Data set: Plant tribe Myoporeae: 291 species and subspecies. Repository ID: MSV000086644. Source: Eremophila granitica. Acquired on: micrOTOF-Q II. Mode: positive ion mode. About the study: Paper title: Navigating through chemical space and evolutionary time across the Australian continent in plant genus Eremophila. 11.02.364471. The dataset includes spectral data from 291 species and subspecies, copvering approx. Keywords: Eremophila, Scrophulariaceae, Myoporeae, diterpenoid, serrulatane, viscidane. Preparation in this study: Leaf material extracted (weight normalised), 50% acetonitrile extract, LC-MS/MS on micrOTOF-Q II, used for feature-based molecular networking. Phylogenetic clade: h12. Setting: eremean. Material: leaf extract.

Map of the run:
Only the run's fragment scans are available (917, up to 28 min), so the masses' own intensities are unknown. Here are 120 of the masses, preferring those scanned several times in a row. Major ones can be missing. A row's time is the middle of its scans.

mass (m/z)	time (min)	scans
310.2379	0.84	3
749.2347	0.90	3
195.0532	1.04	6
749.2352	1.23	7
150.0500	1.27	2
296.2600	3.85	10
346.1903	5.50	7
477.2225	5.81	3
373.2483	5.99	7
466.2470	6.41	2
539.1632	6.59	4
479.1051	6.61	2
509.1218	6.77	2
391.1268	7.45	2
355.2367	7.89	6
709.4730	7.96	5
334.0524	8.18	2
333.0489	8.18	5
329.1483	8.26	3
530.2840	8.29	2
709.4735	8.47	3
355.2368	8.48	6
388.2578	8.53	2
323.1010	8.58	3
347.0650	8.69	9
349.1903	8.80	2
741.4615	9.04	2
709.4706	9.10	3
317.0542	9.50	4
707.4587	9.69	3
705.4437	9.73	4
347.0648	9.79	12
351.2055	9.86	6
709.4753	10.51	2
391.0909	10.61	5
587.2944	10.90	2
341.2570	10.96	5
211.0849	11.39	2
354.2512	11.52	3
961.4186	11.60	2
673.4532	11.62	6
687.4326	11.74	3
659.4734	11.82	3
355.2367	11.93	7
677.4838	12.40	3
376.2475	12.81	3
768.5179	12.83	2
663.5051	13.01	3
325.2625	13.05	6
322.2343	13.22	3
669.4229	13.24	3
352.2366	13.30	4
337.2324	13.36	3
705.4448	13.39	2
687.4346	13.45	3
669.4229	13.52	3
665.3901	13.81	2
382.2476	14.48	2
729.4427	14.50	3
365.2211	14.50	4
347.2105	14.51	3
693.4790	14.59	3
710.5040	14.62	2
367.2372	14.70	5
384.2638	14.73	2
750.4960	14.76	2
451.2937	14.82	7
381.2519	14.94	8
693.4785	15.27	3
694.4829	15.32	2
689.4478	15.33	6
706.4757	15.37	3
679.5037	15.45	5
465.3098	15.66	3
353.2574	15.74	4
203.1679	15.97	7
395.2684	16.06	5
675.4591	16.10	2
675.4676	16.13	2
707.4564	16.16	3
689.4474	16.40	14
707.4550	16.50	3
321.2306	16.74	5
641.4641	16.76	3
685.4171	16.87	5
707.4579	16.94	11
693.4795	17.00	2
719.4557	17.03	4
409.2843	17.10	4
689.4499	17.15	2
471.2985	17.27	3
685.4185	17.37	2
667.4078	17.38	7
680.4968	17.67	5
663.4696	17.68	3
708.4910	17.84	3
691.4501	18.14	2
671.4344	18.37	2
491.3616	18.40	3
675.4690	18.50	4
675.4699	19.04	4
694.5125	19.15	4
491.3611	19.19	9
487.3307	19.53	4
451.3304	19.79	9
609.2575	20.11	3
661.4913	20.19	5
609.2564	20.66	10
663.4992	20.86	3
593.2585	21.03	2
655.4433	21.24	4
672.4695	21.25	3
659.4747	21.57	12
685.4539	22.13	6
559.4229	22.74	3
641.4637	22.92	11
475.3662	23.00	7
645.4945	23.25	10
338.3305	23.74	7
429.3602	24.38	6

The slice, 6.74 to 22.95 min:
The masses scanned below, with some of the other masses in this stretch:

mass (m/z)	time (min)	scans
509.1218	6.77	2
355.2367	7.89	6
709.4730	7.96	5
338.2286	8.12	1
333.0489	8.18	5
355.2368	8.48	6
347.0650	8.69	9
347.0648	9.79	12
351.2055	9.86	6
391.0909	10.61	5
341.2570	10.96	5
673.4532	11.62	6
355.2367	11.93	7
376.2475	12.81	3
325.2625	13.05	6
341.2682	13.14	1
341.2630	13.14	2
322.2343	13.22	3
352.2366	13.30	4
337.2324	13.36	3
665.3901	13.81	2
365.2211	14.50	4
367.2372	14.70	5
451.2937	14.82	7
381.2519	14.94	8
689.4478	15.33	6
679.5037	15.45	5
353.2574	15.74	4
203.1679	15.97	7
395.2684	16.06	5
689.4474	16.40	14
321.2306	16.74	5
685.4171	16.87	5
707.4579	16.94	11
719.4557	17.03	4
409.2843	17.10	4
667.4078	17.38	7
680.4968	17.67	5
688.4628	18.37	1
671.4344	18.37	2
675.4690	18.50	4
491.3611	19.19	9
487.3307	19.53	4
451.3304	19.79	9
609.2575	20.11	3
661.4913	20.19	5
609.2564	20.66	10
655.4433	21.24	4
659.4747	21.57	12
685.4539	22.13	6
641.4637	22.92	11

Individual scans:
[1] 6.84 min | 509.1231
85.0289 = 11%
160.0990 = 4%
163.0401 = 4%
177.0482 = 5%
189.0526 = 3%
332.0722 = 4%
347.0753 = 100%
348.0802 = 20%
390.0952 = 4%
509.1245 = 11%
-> Best ion formula, uncertain: C23H25O13+. A better scan would help confirm this.
Peak formulas, by exact mass: 509.1245 C23H25O13+ (precursor); 347.0753 C17H15O8+; 85.0289 C4H5O2+

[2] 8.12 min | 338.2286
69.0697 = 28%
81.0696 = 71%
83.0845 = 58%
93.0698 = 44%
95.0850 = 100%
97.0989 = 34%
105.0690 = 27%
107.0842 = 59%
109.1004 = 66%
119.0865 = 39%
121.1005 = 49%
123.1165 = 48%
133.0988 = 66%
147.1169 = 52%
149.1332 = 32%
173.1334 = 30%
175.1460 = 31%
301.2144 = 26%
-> Likely formula C19H28O4 ([M+NH4]+, ion C19H32NO4+).
Peak formulas, by exact mass: 175.1460 C13H19+; 173.1334 C13H17+; 149.1332 C11H17+; 147.1169 C11H15+; 123.1165 C9H15+; 121.1005 C9H13+; 119.0865 C9H11+; 109.1004 C8H13+; 107.0842 C8H11+; 105.0690 C8H9+; 95.0850 C7H11+; 93.0698 C7H9+; 83.0845 C6H11+; 81.0696 C6H9+; 69.0697 C5H9+

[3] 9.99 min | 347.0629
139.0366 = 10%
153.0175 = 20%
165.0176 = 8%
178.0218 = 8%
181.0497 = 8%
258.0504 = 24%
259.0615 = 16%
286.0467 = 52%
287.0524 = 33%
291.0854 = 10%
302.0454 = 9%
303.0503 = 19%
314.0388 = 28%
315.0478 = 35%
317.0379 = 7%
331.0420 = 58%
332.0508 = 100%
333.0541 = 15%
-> Likely metal adduct ion.

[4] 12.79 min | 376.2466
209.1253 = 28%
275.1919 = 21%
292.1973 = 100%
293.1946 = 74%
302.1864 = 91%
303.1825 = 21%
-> Best ion formula, uncertain: C22H34NO4+. A better scan would help confirm this.

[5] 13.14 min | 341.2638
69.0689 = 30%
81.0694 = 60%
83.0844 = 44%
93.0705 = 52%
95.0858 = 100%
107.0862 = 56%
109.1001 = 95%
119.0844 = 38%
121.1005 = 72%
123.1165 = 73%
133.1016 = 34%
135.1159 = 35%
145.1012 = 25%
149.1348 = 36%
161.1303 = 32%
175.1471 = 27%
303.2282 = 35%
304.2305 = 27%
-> Composition C20H37O4+; not identified further. A better scan would help confirm this.
Peak formulas, by exact mass: 175.1471 C13H19+; 145.1012 C11H13+; 135.1159 C10H15+; 133.1016 C10H13+; 123.1165 C9H15+; 121.1005 C9H13+; 119.0844 C9H11+; 109.1001 C8H13+; 107.0862 C8H11+; 95.0858 C7H11+; 93.0705 C7H9+; 83.0844 C6H11+; 81.0694 C6H9+; 69.0689 C5H9+

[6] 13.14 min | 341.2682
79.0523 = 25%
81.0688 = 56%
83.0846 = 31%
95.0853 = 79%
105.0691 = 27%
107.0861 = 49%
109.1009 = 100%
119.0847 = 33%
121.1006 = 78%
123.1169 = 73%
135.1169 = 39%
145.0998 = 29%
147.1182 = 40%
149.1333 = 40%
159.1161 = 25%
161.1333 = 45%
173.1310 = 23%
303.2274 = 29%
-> Composition C20H37O4+; not identified further.
Peak formulas, by exact mass: 173.1310 C13H17+; 161.1333 C12H17+; 159.1161 C12H15+; 149.1333 C11H17+; 147.1182 C11H15+; 145.0998 C11H13+; 135.1169 C10H15+; 123.1169 C9H15+; 121.1006 C9H13+; 119.0847 C9H11+; 109.1009 C8H13+; 107.0861 C8H11+; 105.0691 C8H9+; 95.0853 C7H11+; 83.0846 C6H11+; 81.0688 C6H9+; 79.0523 C6H7+

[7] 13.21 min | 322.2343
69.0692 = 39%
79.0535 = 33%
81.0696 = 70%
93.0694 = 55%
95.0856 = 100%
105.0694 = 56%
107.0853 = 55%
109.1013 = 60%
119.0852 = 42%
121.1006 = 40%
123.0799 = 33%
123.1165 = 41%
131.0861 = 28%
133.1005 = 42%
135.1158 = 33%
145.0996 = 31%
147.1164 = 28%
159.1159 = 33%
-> Best ion formula, uncertain: C19H32NO3+.
Ranked candidates for C19H28O3 [M+NH4]+: 7a hydroxy dhea, CC12CCC3C(C(O)C=C4CC(O)CCC43C)C1CCC2=O: 10%; 4,5-Epoxy-17beta-hydroxy-5-androstan-3-one, CC12CCC3C(CCC45OC4C(=O)CCC35C)C1CCC2O: 3%; none of these: 87%
Peak formulas, by exact mass: 159.1159 C12H15+; 147.1164 C11H15+; 145.0996 C11H13+; 135.1158 C10H15+; 133.1005 C10H13+; 131.0861 C10H11+; 123.1165 C9H15+; 123.0799 C8H11O+; 121.1006 C9H13+; 119.0852 C9H11+; 109.1013 C8H13+; 107.0853 C8H11+; 105.0694 C8H9+; 95.0856 C7H11+; 93.0694 C7H9+; 81.0696 C6H9+; 79.0535 C6H7+; 69.0692 C5H9+

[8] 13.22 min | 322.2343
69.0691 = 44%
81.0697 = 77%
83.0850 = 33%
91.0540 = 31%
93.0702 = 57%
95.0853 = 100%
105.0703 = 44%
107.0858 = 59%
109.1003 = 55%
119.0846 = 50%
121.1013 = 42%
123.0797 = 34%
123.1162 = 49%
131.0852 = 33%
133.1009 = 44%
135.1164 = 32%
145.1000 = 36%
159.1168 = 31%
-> Best ion formula, uncertain: C19H32NO3+.
Peak formulas, by exact mass: 159.1168 C12H15+; 145.1000 C11H13+; 135.1164 C10H15+; 133.1009 C10H13+; 131.0852 C10H11+; 123.1162 C9H15+; 123.0797 C8H11O+; 121.1013 C9H13+; 119.0846 C9H11+; 109.1003 C8H13+; 107.0858 C8H11+; 105.0703 C8H9+; 95.0853 C7H11+; 93.0702 C7H9+; 91.0540 C7H7+; 83.0850 C6H11+; 81.0697 C6H9+; 69.0691 C5H9+

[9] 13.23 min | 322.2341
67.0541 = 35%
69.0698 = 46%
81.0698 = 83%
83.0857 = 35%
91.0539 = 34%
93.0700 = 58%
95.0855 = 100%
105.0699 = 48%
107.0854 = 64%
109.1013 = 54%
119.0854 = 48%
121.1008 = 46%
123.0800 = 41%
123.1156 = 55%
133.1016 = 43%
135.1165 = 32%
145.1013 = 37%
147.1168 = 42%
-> Best ion formula, uncertain: C19H32NO3+.
Peak formulas, by exact mass: 147.1168 C11H15+; 145.1013 C11H13+; 135.1165 C10H15+; 133.1016 C10H13+; 123.1156 C9H15+; 123.0800 C8H11O+; 121.1008 C9H13+; 119.0854 C9H11+; 109.1013 C8H13+; 107.0854 C8H11+; 105.0699 C8H9+; 95.0855 C7H11+; 93.0700 C7H9+; 91.0539 C7H7+; 83.0857 C6H11+; 81.0698 C6H9+; 69.0698 C5H9+; 67.0541 C5H7+

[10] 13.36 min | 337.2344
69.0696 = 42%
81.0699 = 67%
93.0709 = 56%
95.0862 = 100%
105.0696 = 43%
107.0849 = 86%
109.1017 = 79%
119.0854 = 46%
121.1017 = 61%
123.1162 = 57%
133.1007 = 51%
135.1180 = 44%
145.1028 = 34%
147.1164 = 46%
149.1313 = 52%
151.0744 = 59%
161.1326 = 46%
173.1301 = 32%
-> Composition C20H33O4+; not identified further.
Peak formulas, by exact mass: 161.1326 C12H17+; 151.0744 C9H11O2+; 149.1313 C11H17+; 147.1164 C11H15+; 145.1028 C11H13+; 135.1180 C10H15+; 133.1007 C10H13+; 123.1162 C9H15+; 121.1017 C9H13+; 119.0854 C9H11+; 109.1017 C8H13+; 107.0849 C8H11+; 105.0696 C8H9+; 95.0862 C7H11+; 93.0709 C7H9+; 81.0699 C6H9+; 69.0696 C5H9+

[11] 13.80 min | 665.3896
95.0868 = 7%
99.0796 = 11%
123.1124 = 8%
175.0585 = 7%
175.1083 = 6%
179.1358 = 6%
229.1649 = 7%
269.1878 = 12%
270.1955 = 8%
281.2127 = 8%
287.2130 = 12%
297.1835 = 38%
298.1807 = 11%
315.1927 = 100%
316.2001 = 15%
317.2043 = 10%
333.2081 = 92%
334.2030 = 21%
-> Best ion formula, uncertain: C36H57O11+.
Peak formulas, by exact mass: 333.2081 C20H29O4+; 315.1927 C20H27O3+; 297.1835 C20H25O2+; 281.2127 C17H29O3+; 269.1878 C19H25O+; 175.0585 C7H11O5+; 99.0796 C6H11O+; 95.0868 C7H11+

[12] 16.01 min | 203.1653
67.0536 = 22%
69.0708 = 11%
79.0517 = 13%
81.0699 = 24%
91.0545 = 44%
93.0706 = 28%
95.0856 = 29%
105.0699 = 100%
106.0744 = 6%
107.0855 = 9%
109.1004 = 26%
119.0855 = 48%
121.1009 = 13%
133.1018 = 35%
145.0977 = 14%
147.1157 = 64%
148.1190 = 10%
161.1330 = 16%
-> Composition C11H23O3+; not identified further.
Peak formulas, by exact mass: 133.1018 C10H13+; 121.1009 C9H13+; 119.0855 C9H11+; 109.1004 C8H13+; 107.0855 C8H11+; 105.0699 C8H9+; 95.0856 C7H11+; 93.0706 C7H9+; 91.0545 C7H7+; 81.0699 C6H9+; 69.0708 C5H9+; 67.0536 C5H7+

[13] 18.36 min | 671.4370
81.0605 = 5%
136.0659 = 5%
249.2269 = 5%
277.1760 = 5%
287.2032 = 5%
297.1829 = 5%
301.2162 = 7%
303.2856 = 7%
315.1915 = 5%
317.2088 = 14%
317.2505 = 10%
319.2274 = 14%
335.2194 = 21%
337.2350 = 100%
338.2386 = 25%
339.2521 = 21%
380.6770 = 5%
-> Best ion formula, uncertain: C36H63O11+.
Peak formulas, by exact mass: 339.2521 C20H35O4+; 337.2350 C20H33O4+; 335.2194 C20H31O4+; 319.2274 C20H31O3+; 317.2505 C21H33O2+; 317.2088 C20H29O3+; 315.1915 C20H27O3+; 303.2856 C18H39O3+; 301.2162 C20H29O2+; 297.1829 C20H25O2+; 287.2032 C19H27O2+

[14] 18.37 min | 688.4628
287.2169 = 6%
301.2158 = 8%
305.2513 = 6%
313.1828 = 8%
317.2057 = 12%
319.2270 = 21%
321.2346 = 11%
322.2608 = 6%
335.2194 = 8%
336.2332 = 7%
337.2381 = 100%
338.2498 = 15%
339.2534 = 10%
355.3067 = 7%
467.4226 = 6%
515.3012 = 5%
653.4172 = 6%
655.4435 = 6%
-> Best ion formula, uncertain: C36H66NO11+.
Peak formulas, by exact mass: 467.4226 C33H55O+; 339.2534 C20H35O4+; 337.2381 C20H33O4+; 336.2332 C23H30NO+; 335.2194 C20H31O4+; 322.2608 C16H36NO5+; 319.2270 C20H31O3+; 301.2158 C20H29O2+

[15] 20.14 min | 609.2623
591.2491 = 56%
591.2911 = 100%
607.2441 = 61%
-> Best ion formula, uncertain: C32H42NaO10+. A better scan would help confirm this.

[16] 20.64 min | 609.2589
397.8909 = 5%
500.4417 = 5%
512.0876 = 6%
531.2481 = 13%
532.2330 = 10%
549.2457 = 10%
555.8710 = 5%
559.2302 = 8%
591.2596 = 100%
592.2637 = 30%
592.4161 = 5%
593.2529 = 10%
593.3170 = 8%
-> Best ion formula, uncertain: C32H42NaO10+. A better scan would help confirm this.
Peak formulas, by exact mass: 591.2596 C32H40NaO9+ (loss of H2O); 549.2457 C30H38NaO8+ (loss of C2H4O2)

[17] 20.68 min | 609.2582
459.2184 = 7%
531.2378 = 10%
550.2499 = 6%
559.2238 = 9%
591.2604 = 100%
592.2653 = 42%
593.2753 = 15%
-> Best ion formula, uncertain: C32H42NaO10+. A better scan would help confirm this.
Peak formulas, by exact mass: 591.2604 C32H40NaO9+ (loss of H2O)

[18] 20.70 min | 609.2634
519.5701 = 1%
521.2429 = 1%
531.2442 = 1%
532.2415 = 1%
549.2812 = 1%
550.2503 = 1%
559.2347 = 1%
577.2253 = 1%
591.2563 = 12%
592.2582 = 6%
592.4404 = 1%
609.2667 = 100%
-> Best ion formula, uncertain: C32H42NaO10+. A better scan would help confirm this.
Peak formulas, by exact mass: 609.2667 C32H42NaO10+ (precursor); 591.2563 C32H40NaO9+ (loss of H2O); 521.2429 C27H37O10+ (loss of C5H5Na)

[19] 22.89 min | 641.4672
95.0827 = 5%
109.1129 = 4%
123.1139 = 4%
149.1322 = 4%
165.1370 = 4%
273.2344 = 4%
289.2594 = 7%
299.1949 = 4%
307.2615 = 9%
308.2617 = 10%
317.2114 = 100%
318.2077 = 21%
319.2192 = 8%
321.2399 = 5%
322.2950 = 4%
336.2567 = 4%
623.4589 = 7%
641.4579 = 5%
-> Best ion formula, uncertain: C40H63O6+. What was isolated is the M+2 isotope of that ion.

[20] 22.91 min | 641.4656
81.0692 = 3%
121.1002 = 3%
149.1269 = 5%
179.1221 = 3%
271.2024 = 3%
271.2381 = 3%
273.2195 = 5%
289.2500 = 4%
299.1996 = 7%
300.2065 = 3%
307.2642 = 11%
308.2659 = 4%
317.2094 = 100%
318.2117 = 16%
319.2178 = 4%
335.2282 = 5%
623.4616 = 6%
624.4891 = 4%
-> Best ion formula, uncertain: C40H63O6+. What was isolated is the M+2 isotope of that ion.

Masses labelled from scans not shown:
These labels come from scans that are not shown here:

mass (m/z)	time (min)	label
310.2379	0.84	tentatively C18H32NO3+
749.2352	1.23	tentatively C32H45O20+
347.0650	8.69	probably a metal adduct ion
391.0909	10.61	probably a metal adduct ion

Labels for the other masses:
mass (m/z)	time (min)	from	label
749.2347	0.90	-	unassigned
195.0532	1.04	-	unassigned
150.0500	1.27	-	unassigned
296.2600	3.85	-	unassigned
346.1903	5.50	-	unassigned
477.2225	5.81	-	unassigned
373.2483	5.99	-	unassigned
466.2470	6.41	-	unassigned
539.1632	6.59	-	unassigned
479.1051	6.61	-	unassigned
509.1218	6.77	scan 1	tentatively C23H25O13+
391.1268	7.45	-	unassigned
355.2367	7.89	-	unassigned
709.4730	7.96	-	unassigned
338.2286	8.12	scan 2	probably C19H28O4 [M+NH4]+
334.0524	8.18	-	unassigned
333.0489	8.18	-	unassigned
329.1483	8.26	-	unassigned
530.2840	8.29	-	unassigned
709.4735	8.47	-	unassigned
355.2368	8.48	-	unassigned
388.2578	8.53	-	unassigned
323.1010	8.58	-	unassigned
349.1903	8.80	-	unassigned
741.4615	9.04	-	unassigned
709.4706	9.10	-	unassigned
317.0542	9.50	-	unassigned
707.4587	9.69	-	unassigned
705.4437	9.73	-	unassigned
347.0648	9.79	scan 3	probably a metal adduct ion
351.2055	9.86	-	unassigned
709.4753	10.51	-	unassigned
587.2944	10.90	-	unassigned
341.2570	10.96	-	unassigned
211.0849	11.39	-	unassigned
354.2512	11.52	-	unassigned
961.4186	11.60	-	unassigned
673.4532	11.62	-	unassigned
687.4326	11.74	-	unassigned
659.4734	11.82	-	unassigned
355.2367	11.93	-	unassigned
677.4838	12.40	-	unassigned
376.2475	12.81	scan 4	tentatively C22H34NO4+
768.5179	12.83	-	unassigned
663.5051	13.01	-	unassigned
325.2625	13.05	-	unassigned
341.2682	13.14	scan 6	C20H37O4+
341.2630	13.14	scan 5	probably C20H37O4+
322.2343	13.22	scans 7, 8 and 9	tentatively C19H32NO3+
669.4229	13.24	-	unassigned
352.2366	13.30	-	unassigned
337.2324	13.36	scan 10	C20H33O4+
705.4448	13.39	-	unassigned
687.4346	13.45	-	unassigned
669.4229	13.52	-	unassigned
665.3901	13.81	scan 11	tentatively C36H57O11+
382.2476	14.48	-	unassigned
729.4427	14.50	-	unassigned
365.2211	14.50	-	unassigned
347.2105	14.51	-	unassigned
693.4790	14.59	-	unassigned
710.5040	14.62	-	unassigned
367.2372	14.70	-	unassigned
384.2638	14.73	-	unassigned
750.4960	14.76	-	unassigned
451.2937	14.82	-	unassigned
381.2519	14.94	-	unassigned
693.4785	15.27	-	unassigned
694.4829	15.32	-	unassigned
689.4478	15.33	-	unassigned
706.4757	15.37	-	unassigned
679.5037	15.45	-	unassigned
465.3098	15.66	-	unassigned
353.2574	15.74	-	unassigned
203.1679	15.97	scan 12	C11H23O3+
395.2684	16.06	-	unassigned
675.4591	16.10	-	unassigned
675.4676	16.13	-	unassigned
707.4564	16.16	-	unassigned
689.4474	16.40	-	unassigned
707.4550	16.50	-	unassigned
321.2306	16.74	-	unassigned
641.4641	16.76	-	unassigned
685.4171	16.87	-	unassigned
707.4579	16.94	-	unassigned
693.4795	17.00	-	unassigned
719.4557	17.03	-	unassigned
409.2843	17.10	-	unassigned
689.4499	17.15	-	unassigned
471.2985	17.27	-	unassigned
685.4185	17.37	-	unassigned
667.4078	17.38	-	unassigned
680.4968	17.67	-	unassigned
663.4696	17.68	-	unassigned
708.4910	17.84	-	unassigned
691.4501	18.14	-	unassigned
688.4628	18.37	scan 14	tentatively C36H66NO11+
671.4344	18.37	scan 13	tentatively C36H63O11+
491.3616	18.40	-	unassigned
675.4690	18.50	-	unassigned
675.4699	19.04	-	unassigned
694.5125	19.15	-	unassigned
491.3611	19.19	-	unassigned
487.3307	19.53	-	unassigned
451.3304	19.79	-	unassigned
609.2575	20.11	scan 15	tentatively C32H42NaO10+
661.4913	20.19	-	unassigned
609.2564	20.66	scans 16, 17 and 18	tentatively C32H42NaO10+
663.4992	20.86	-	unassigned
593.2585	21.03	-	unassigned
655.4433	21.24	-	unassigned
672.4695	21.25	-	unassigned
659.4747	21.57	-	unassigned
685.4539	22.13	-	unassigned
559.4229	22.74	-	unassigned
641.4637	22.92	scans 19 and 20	perhaps an isotope peak of C40H63O6+
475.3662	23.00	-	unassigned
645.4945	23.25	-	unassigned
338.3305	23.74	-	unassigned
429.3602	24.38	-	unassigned